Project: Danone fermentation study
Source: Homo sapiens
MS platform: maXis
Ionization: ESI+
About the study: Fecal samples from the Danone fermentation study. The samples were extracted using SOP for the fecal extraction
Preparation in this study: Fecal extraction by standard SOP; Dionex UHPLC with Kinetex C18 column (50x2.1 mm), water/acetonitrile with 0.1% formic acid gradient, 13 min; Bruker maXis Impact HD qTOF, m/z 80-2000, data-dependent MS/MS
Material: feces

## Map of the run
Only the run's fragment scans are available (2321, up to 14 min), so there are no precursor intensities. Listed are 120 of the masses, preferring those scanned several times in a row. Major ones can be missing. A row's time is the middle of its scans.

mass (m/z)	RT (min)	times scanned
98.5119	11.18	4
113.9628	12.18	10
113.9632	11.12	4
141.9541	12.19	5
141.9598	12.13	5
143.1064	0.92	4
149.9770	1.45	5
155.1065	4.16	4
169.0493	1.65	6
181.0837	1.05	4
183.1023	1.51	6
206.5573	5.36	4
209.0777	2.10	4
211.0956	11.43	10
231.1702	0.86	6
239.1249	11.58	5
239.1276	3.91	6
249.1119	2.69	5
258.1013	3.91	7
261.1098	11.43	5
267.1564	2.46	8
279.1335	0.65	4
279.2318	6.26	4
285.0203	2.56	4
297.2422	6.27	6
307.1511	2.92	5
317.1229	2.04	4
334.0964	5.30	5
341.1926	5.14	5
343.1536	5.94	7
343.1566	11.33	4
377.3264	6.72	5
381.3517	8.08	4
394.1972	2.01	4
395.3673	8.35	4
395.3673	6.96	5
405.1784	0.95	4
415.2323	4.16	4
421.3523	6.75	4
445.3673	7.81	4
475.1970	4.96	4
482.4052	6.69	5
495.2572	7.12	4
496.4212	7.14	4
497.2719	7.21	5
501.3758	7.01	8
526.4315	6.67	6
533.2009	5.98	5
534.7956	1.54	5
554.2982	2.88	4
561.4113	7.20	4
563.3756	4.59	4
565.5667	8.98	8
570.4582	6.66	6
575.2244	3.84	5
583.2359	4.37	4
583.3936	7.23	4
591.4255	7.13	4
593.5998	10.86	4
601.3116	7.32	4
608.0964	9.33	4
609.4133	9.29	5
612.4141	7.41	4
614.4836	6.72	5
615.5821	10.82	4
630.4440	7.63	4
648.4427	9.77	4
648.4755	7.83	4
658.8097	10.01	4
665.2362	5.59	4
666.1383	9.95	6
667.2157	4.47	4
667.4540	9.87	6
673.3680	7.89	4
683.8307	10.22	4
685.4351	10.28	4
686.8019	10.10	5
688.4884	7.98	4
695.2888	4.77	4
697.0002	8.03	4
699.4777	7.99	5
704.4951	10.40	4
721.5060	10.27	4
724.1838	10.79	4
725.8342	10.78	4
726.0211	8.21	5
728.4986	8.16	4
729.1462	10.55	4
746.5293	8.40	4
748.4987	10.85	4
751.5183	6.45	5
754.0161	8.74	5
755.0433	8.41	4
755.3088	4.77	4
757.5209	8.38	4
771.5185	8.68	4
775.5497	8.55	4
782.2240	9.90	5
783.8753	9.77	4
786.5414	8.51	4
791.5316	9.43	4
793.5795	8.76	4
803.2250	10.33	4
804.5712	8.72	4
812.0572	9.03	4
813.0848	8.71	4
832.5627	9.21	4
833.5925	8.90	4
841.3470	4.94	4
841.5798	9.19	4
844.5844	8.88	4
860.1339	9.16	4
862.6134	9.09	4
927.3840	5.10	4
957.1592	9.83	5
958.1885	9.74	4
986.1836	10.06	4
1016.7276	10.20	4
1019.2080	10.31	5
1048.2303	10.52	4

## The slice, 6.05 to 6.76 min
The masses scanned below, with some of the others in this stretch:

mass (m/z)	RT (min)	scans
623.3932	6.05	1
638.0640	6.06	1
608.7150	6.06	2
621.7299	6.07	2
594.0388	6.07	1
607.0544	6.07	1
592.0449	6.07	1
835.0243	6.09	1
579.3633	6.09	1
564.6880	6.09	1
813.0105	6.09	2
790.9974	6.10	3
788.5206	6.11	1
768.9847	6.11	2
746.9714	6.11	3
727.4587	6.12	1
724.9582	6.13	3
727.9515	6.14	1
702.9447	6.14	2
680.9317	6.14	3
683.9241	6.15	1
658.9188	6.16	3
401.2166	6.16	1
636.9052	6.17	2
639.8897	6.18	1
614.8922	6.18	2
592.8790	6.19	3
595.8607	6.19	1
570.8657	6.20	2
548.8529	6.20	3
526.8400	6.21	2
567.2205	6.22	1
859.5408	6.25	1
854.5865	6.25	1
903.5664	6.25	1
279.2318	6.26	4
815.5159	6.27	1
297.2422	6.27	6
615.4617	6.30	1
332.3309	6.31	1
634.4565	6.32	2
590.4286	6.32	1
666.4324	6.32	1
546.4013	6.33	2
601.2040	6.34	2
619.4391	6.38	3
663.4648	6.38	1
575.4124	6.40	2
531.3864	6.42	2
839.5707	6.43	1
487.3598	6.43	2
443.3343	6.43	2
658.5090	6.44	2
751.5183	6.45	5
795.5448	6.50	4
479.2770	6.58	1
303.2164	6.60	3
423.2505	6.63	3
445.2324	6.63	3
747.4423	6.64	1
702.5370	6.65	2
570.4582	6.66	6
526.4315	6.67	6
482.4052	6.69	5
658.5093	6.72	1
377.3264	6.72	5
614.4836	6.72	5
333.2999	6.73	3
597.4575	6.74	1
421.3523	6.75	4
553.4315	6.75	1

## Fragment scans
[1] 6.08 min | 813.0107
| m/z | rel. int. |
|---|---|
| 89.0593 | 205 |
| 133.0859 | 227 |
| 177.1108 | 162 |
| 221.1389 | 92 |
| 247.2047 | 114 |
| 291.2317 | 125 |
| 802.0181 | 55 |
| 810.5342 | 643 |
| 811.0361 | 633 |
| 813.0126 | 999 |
Low-mass fragments fit 133.0859 C6H13O3+, 89.0593 C4H9O2+. Often a marker: 133.0859 (polyethylene glycol unit), 89.0593 (polyethylene glycol unit); isomers are possible. No formula scored well. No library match.

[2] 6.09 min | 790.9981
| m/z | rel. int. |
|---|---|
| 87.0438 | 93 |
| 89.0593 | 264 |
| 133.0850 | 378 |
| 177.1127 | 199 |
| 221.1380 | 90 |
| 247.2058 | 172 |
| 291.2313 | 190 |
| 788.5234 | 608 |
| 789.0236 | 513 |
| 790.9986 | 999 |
Low-mass fragments fit 89.0593 C4H9O2+, 87.0438 C4H7O2+. Often a marker: 89.0593 (polyethylene glycol unit); isomers are possible. No formula scored well. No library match.

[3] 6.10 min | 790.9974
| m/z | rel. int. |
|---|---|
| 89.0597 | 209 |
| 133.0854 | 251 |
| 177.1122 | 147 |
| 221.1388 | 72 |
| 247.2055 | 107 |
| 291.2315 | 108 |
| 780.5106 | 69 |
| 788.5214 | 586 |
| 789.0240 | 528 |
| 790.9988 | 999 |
Low-mass fragments fit 89.0597 C4H9O2+. Often a marker: 89.0597 (polyethylene glycol unit); isomers are possible. No formula scored well. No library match.

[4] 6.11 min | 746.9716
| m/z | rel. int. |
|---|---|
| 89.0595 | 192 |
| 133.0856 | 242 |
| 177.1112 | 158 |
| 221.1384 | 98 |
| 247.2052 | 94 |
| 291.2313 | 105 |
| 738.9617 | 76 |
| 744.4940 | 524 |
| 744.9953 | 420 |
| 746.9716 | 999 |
Low-mass fragments fit 89.0595 C4H9O2+. Often a marker: 89.0595 (polyethylene glycol unit); isomers are possible. No formula scored well. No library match.

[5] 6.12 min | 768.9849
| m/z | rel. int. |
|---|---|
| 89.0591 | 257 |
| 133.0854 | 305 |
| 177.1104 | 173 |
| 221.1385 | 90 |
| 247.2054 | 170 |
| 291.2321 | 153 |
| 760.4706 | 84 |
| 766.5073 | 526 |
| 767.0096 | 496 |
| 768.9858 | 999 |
Low-mass fragments fit 89.0591 C4H9O2+. Often a marker: 89.0591 (polyethylene glycol unit); isomers are possible. No formula scored well. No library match.

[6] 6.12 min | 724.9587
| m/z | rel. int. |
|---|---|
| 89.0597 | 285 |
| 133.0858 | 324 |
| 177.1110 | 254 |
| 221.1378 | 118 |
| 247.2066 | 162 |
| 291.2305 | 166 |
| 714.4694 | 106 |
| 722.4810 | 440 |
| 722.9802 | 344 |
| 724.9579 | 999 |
Low-mass fragments fit 89.0597 C4H9O2+. Often a marker: 89.0597 (polyethylene glycol unit); isomers are possible. No formula scored well. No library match.

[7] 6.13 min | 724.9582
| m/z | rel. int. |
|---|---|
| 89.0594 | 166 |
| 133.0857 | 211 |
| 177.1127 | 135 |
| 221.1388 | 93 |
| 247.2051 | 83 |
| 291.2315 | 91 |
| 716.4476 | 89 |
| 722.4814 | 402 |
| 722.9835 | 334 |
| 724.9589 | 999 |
Low-mass fragments fit 89.0594 C4H9O2+. Often a marker: 89.0594 (polyethylene glycol unit); isomers are possible. No formula scored well. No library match.

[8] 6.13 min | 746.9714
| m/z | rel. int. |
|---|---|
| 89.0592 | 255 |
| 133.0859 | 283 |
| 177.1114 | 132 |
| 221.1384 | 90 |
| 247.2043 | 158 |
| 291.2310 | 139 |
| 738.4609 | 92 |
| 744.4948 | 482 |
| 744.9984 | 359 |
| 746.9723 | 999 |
Low-mass fragments fit 133.0859 C6H13O3+, 89.0592 C4H9O2+. Often a marker: 133.0859 (polyethylene glycol unit), 89.0592 (polyethylene glycol unit); isomers are possible. No formula scored well. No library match.

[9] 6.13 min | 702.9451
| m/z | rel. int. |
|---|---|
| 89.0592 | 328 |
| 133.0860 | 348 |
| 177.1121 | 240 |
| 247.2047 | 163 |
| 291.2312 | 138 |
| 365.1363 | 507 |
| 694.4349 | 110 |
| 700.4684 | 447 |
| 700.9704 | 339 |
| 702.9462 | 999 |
Low-mass fragments fit 133.0860 C6H13O3+, 89.0592 C4H9O2+. Often a marker: 133.0860 (polyethylene glycol unit), 89.0592 (polyethylene glycol unit); isomers are possible. No formula scored well. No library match.

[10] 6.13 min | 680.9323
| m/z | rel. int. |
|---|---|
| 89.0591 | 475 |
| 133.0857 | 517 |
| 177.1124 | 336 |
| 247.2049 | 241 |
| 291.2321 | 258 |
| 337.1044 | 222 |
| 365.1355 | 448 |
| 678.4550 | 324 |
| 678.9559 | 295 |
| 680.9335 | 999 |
Low-mass fragments fit 89.0591 C4H9O2+. Often a marker: 89.0591 (polyethylene glycol unit); isomers are possible. No formula scored well. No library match.

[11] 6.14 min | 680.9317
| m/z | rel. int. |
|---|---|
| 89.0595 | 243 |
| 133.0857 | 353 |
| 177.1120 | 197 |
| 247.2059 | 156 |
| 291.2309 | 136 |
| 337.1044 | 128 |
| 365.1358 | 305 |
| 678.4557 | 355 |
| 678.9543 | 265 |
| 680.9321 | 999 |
Low-mass fragments fit 89.0595 C4H9O2+. Often a marker: 89.0595 (polyethylene glycol unit); isomers are possible. No formula scored well. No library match.

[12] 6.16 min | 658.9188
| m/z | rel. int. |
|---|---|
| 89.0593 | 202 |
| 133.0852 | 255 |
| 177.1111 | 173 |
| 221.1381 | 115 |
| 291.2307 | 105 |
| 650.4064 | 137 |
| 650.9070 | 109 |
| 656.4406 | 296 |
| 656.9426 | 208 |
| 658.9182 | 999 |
Low-mass fragments fit 89.0593 C4H9O2+. Often a marker: 89.0593 (polyethylene glycol unit); isomers are possible. No formula scored well. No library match.

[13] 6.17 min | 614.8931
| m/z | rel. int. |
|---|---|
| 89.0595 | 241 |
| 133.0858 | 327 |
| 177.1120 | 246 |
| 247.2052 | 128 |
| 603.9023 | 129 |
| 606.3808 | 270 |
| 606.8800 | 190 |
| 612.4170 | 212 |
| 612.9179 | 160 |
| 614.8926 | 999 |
Low-mass fragments fit 89.0595 C4H9O2+. Often a marker: 89.0595 (polyethylene glycol unit); isomers are possible. No formula scored well. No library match.

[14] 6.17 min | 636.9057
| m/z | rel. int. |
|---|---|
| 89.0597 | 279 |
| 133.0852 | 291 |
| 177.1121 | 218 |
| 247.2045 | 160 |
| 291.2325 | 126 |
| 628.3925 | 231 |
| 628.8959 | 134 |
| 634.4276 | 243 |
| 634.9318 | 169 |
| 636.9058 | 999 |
Low-mass fragments fit 89.0597 C4H9O2+. Often a marker: 89.0597 (polyethylene glycol unit); isomers are possible. No formula scored well. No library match.

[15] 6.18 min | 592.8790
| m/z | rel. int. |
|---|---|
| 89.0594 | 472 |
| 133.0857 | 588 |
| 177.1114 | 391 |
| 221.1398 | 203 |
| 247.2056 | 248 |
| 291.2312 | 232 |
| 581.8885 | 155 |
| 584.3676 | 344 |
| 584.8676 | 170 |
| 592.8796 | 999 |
Low-mass fragments fit 89.0594 C4H9O2+. Often a marker: 89.0594 (polyethylene glycol unit); isomers are possible. No formula scored well. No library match.

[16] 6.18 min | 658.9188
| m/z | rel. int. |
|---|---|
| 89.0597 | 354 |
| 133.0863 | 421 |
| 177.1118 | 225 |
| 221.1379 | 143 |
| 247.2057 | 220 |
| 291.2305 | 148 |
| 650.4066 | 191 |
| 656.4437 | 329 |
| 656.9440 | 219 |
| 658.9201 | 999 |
Low-mass fragments fit 133.0863 C6H13O3+, 89.0597 C4H9O2+. Often a marker: 133.0863 (polyethylene glycol unit), 89.0597 (polyethylene glycol unit); isomers are possible. No formula scored well. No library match.

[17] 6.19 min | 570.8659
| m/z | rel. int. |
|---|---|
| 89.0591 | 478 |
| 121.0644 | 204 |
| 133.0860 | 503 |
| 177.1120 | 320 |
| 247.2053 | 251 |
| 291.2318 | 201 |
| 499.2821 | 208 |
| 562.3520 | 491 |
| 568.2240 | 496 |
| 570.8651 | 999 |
Low-mass fragments fit 133.0860 C6H13O3+, 89.0591 C4H9O2+. Often a marker: 133.0860 (polyethylene glycol unit), 89.0591 (polyethylene glycol unit); isomers are possible. No formula scored well. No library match.

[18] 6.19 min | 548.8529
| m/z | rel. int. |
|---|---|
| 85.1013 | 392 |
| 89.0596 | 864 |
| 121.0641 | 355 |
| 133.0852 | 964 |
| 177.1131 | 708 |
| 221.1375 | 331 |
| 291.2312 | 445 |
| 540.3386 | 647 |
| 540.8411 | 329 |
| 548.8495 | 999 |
Low-mass fragments fit 89.0596 C4H9O2+, 85.1013 C6H13+. Often a marker: 89.0596 (polyethylene glycol unit); isomers are possible. No formula scored well. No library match.

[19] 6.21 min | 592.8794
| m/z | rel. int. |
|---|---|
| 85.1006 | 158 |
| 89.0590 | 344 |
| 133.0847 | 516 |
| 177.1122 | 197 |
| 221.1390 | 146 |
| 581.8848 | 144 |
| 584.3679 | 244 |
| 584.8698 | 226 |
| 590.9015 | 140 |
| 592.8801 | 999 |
Low-mass fragments fit 89.0590 C4H9O2+, 85.1006 C6H13+. Often a marker: 89.0590 (polyethylene glycol unit); isomers are possible. No formula scored well. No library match.

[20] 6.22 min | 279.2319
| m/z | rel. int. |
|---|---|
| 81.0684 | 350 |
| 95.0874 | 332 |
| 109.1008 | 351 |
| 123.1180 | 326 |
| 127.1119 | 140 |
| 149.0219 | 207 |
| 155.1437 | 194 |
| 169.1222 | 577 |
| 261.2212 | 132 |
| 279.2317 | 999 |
Precursor loses H2O to 261.2212. Assigned product ions: 169.1222 C10H17O2+, 155.1437 C10H19O+, 127.1119 C8H15O+, 109.1008 C8H13+. The ion is C18H31O2+.

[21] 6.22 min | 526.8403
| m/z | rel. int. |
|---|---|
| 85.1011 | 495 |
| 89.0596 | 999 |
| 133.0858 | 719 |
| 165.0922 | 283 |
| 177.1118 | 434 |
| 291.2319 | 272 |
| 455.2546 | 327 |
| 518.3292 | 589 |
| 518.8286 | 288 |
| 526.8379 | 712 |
Low-mass fragments fit 89.0596 C4H9O2+, 85.1011 C6H13+. Often a marker: 89.0596 (polyethylene glycol unit); isomers are possible. No formula scored well. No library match.

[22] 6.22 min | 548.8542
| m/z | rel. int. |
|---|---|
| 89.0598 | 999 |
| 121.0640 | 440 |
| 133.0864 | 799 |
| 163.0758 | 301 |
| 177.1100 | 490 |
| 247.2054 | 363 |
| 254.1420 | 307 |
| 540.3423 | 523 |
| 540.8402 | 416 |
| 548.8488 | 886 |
Low-mass fragments fit 133.0864 C6H13O3+, 89.0598 C4H9O2+. Often a marker: 133.0864 (polyethylene glycol unit), 89.0598 (polyethylene glycol unit); isomers are possible. No formula scored well. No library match.

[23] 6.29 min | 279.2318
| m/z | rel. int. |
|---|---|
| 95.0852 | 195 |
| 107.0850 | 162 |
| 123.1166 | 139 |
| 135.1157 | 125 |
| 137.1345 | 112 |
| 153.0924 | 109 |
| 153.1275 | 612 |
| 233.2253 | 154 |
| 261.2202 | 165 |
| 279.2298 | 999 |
Precursor loses H2O to 261.2202, CH2O2 to 233.2253. The ion is C18H31O2+. This scan alone may not settle the call. Confidence 0.98.

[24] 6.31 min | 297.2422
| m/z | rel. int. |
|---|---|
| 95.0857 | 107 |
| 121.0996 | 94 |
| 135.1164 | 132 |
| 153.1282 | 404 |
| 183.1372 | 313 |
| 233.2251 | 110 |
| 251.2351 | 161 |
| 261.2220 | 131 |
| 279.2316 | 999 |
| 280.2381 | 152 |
Precursor loses H2O to 279.2316, 2 H2O to 261.2220, CH2O2 + H2O to 233.2251. Assigned product ions: 279.2316 C18H31O2+, 251.2351 C17H31O+, 183.1372 C11H19O2+, 153.1282 C10H17O+. C18H33O3+; most likely C18H32O3 as [M+H]+. No structure assigned. Confidence 0.85.

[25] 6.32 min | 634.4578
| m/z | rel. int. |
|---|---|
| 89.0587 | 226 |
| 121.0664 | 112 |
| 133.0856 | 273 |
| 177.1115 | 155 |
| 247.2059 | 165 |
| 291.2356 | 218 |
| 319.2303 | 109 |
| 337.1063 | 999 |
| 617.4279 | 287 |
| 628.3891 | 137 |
Low-mass fragments fit 89.0587 C4H9O2+. Often a marker: 89.0587 (polyethylene glycol unit); isomers are possible. No formula scored well. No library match.

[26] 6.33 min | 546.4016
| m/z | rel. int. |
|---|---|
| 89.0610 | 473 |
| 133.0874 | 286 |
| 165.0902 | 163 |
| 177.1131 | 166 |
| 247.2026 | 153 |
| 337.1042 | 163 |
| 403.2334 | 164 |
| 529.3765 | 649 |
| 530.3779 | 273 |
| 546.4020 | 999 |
Precursor loses NH3 to 529.3765. The ion is C29H56NO8+. This scan alone may not settle the call.

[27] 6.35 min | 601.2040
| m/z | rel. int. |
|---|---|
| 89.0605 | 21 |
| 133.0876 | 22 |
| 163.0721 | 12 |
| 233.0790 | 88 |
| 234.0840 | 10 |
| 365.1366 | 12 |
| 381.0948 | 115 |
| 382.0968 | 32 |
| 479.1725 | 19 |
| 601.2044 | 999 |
Tentative composition C32H34NaO10+. This scan alone may not settle the call. Confidence 0.74.

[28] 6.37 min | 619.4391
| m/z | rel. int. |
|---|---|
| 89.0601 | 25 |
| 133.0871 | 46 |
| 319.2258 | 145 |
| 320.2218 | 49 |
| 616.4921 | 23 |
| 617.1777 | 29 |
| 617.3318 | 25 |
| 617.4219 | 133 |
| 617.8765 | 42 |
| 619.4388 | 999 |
Tentative composition C31H64NaO10+. Another ion of the same compound would help confirm this.

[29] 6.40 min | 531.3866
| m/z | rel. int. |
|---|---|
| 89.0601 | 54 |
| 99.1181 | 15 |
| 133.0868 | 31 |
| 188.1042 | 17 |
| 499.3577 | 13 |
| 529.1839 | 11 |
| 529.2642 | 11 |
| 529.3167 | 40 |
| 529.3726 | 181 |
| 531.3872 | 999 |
Tentative composition C27H56NaO8+. Another ion of the same compound would help confirm this.

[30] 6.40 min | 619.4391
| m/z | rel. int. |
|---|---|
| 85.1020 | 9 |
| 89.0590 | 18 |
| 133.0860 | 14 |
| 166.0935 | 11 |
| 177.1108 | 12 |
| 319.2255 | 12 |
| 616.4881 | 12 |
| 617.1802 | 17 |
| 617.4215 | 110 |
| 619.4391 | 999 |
Tentative composition C31H64NaO10+. Another ion of the same compound would help confirm this.

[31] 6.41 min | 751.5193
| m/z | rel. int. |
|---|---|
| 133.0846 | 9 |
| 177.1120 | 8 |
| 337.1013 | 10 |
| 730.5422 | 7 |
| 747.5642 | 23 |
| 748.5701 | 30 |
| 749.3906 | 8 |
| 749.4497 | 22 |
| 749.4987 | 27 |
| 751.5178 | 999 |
Tentative composition C37H76NaO13+. Another ion of the same compound would help confirm this.

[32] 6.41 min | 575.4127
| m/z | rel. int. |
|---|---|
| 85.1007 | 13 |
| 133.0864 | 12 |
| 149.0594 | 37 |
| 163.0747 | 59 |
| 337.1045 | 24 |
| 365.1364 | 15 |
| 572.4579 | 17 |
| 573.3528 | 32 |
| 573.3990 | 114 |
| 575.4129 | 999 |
The ion is C29H60NaO9+. Another ion of the same compound would help confirm this.

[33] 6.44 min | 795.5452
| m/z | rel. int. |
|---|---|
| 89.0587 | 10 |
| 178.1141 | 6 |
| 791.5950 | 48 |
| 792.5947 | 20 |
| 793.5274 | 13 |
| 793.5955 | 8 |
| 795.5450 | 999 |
Tentative composition C39H80NaO14+. Another ion of the same compound would help confirm this.

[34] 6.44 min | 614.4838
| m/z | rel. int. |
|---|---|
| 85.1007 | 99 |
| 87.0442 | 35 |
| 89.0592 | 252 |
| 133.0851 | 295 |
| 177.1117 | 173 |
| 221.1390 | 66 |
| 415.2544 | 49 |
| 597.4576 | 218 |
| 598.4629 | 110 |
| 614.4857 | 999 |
Precursor loses NH3 to 597.4576. [M+NH4]+ of C31H64O10; a weak lead is CCCCCCCCCCCCCOCCOCCOCCOCCOCCOCCOCCOCCOCCO or something close to it. Confidence 0.51. Class: Organooxygen compounds.
Chance of each structure for C31H64O10 [M+NH4]+:
CCCCCCCCCCCCCOCCOCCOCCOCCOCCOCCOCCOCCOCCO: 0.37
CC(C)CCCCCCCCCCOCCOCCOCCOCCOCCOCCOCCOCCOCCO: 0.06
CCCCCCCCCCC(C)COCCOCCOCCOCCOCCOCCOCCOCCOCCO: 0.04
none of these: 0.53

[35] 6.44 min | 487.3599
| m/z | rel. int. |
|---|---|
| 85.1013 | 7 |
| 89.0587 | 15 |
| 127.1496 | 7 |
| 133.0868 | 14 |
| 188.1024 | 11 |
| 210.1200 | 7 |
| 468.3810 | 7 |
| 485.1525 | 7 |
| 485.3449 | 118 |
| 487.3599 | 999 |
Tentative composition C25H52NaO7+. Another ion of the same compound would help confirm this.

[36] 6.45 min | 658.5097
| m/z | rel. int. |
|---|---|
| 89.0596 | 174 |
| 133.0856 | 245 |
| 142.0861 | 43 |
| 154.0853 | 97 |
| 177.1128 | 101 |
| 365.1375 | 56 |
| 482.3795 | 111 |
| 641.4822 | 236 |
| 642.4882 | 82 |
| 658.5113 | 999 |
Precursor loses NH3 to 641.4822. Assigned product ions: 641.4822 C33H69O11+, 133.0856 C6H13O3+. Tentative composition C33H72NO11+. Confidence 0.68.

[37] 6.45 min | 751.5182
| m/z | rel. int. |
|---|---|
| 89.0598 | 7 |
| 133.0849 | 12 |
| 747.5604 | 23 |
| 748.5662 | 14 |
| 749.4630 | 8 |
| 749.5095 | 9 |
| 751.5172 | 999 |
The ion is C37H76NaO13+. Another ion of the same compound would help confirm this.

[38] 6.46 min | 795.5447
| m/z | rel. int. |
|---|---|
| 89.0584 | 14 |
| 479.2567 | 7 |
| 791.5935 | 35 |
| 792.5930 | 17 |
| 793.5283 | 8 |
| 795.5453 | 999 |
The ion is C39H80NaO14+. Another ion of the same compound would help confirm this.

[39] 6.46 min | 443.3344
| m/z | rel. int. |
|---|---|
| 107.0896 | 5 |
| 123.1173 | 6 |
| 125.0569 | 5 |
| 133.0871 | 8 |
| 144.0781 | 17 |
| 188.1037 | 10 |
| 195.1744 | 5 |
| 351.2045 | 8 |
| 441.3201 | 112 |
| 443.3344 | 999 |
Tentative composition C23H48NaO6+. Another ion of the same compound would help confirm this.

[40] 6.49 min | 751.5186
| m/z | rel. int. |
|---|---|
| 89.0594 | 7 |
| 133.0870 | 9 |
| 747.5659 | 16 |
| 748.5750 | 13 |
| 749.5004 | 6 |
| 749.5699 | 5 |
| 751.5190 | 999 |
Tentative composition C37H76NaO13+. Another ion of the same compound would help confirm this.

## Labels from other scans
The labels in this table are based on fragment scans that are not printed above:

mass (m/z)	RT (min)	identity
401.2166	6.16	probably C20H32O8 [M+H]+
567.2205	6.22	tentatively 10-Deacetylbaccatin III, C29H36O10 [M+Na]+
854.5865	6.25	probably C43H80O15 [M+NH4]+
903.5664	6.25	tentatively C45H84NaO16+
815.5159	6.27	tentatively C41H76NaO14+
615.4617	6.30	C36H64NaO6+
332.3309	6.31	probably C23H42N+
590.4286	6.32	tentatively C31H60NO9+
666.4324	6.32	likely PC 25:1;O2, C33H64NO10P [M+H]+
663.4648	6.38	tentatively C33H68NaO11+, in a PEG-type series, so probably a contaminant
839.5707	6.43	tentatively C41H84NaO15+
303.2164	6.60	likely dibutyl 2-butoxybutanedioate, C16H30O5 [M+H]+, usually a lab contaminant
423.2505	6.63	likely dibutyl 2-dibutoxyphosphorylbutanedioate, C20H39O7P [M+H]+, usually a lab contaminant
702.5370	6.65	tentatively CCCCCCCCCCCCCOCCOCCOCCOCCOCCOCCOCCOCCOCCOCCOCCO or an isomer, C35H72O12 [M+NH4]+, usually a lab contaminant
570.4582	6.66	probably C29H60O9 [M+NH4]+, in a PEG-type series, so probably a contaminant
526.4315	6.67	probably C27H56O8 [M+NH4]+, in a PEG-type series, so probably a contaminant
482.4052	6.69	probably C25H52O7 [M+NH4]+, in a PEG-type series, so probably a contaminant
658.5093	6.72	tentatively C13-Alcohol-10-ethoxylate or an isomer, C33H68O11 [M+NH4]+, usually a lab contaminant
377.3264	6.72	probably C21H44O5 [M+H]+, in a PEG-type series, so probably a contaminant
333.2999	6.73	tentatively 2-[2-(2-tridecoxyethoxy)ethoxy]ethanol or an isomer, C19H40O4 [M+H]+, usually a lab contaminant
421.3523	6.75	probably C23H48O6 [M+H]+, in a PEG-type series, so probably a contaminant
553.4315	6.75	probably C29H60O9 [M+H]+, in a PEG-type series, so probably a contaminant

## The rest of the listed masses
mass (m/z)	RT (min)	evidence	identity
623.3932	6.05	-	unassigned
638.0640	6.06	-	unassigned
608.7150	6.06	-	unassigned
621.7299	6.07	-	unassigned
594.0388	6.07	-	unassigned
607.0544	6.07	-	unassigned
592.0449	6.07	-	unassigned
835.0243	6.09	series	probably a PEG-type polymer or detergent, one of a series 44.026 Da apart in neutral mass
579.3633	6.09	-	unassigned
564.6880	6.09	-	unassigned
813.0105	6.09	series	probably a PEG-type polymer or detergent, one of a series 44.026 Da apart in neutral mass
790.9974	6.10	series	probably a PEG-type polymer or detergent, one of a series 44.026 Da apart in neutral mass
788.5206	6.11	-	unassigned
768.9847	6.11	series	probably a PEG-type polymer or detergent, one of a series 44.026 Da apart in neutral mass
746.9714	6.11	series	probably a PEG-type polymer or detergent, one of a series 44.026 Da apart in neutral mass
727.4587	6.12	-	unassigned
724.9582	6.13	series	probably a PEG-type polymer or detergent, one of a series 44.026 Da apart in neutral mass
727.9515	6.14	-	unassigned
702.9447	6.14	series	probably a PEG-type polymer or detergent, one of a series 44.026 Da apart in neutral mass
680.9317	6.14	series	probably a PEG-type polymer or detergent, one of a series 44.026 Da apart in neutral mass
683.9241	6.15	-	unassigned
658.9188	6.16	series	probably a PEG-type polymer or detergent, one of a series 44.026 Da apart in neutral mass
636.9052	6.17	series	probably a PEG-type polymer or detergent, one of a series 44.026 Da apart in neutral mass
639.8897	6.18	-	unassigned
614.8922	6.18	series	probably a PEG-type polymer or detergent, one of a series 44.026 Da apart in neutral mass
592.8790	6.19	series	probably a PEG-type polymer or detergent, one of a series 44.026 Da apart in neutral mass
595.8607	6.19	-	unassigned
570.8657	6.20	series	probably a PEG-type polymer or detergent, one of a series 44.026 Da apart in neutral mass
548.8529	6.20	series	probably a PEG-type polymer or detergent, one of a series 44.026 Da apart in neutral mass
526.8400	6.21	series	probably a PEG-type polymer or detergent, one of a series 44.026 Da apart in neutral mass
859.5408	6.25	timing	probably [M+Na]+ of the molecule that gives 854.5865 (C43H80O15)
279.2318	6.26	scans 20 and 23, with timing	probably [M+H-H2O]+ of the molecule that gives 297.2422 (C18H32O3)
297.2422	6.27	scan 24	probably C18H32O3 [M+H]+
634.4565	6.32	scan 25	unassigned
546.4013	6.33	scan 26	probably C29H56NO8+
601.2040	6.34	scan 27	tentatively C32H34NaO10+
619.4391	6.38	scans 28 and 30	tentatively C31H64NaO10+, in a PEG-type series, so probably a contaminant
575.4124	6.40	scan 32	probably C29H60NaO9+, in a PEG-type series, so probably a contaminant
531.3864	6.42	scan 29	tentatively C27H56NaO8+, in a PEG-type series, so probably a contaminant
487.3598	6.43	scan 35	tentatively C25H52NaO7+, in a PEG-type series, so probably a contaminant
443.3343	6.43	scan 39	tentatively C23H48NaO6+, in a PEG-type series, so probably a contaminant
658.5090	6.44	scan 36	tentatively C33H72NO11+, in a PEG-type series, so probably a contaminant
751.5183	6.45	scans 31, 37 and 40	tentatively C37H76NaO13+
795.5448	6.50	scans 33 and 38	tentatively C39H80NaO14+
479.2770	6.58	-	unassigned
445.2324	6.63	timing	probably [M+Na]+ of the molecule that gives 423.2505 (likely dibutyl 2-dibutoxyphosphorylbutanedioate), usually a lab contaminant
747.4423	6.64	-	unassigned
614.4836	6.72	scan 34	tentatively CCCCCCCCCCCCCOCCOCCOCCOCCOCCOCCOCCOCCOCCO or an isomer, C31H64O10 [M+NH4]+, usually a lab contaminant
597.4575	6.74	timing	probably [M+H]+ of the molecule that gives 614.4836 (tentatively CCCCCCCCCCCCCOCCOCCOCCOCCOCCOCCOCCOCCOCCO or an isomer), usually a lab contaminant

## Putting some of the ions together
- At 6.25 min, 2 masses probably come from one molecule, C43H80O15: 854.5865 [M+NH4]+ and 859.5408 [M+Na]+.
- At 6.27 min, 2 masses probably come from one molecule, C18H32O3: 297.2422 [M+H]+ and 279.2318 [M+H-H2O]+.
- At 6.63 min, 2 masses probably come from one molecule, likely dibutyl 2-dibutoxyphosphorylbutanedioate (C20H39O7P), usually a lab contaminant: 423.2505 [M+H]+ and 445.2324 [M+Na]+.
- At 6.72 min, 2 masses probably come from one molecule, tentatively CCCCCCCCCCCCCOCCOCCOCCOCCOCCOCCOCCOCCOCCO or an isomer (C31H64O10), usually a lab contaminant: 614.4836 [M+NH4]+ and 597.4575 [M+H]+.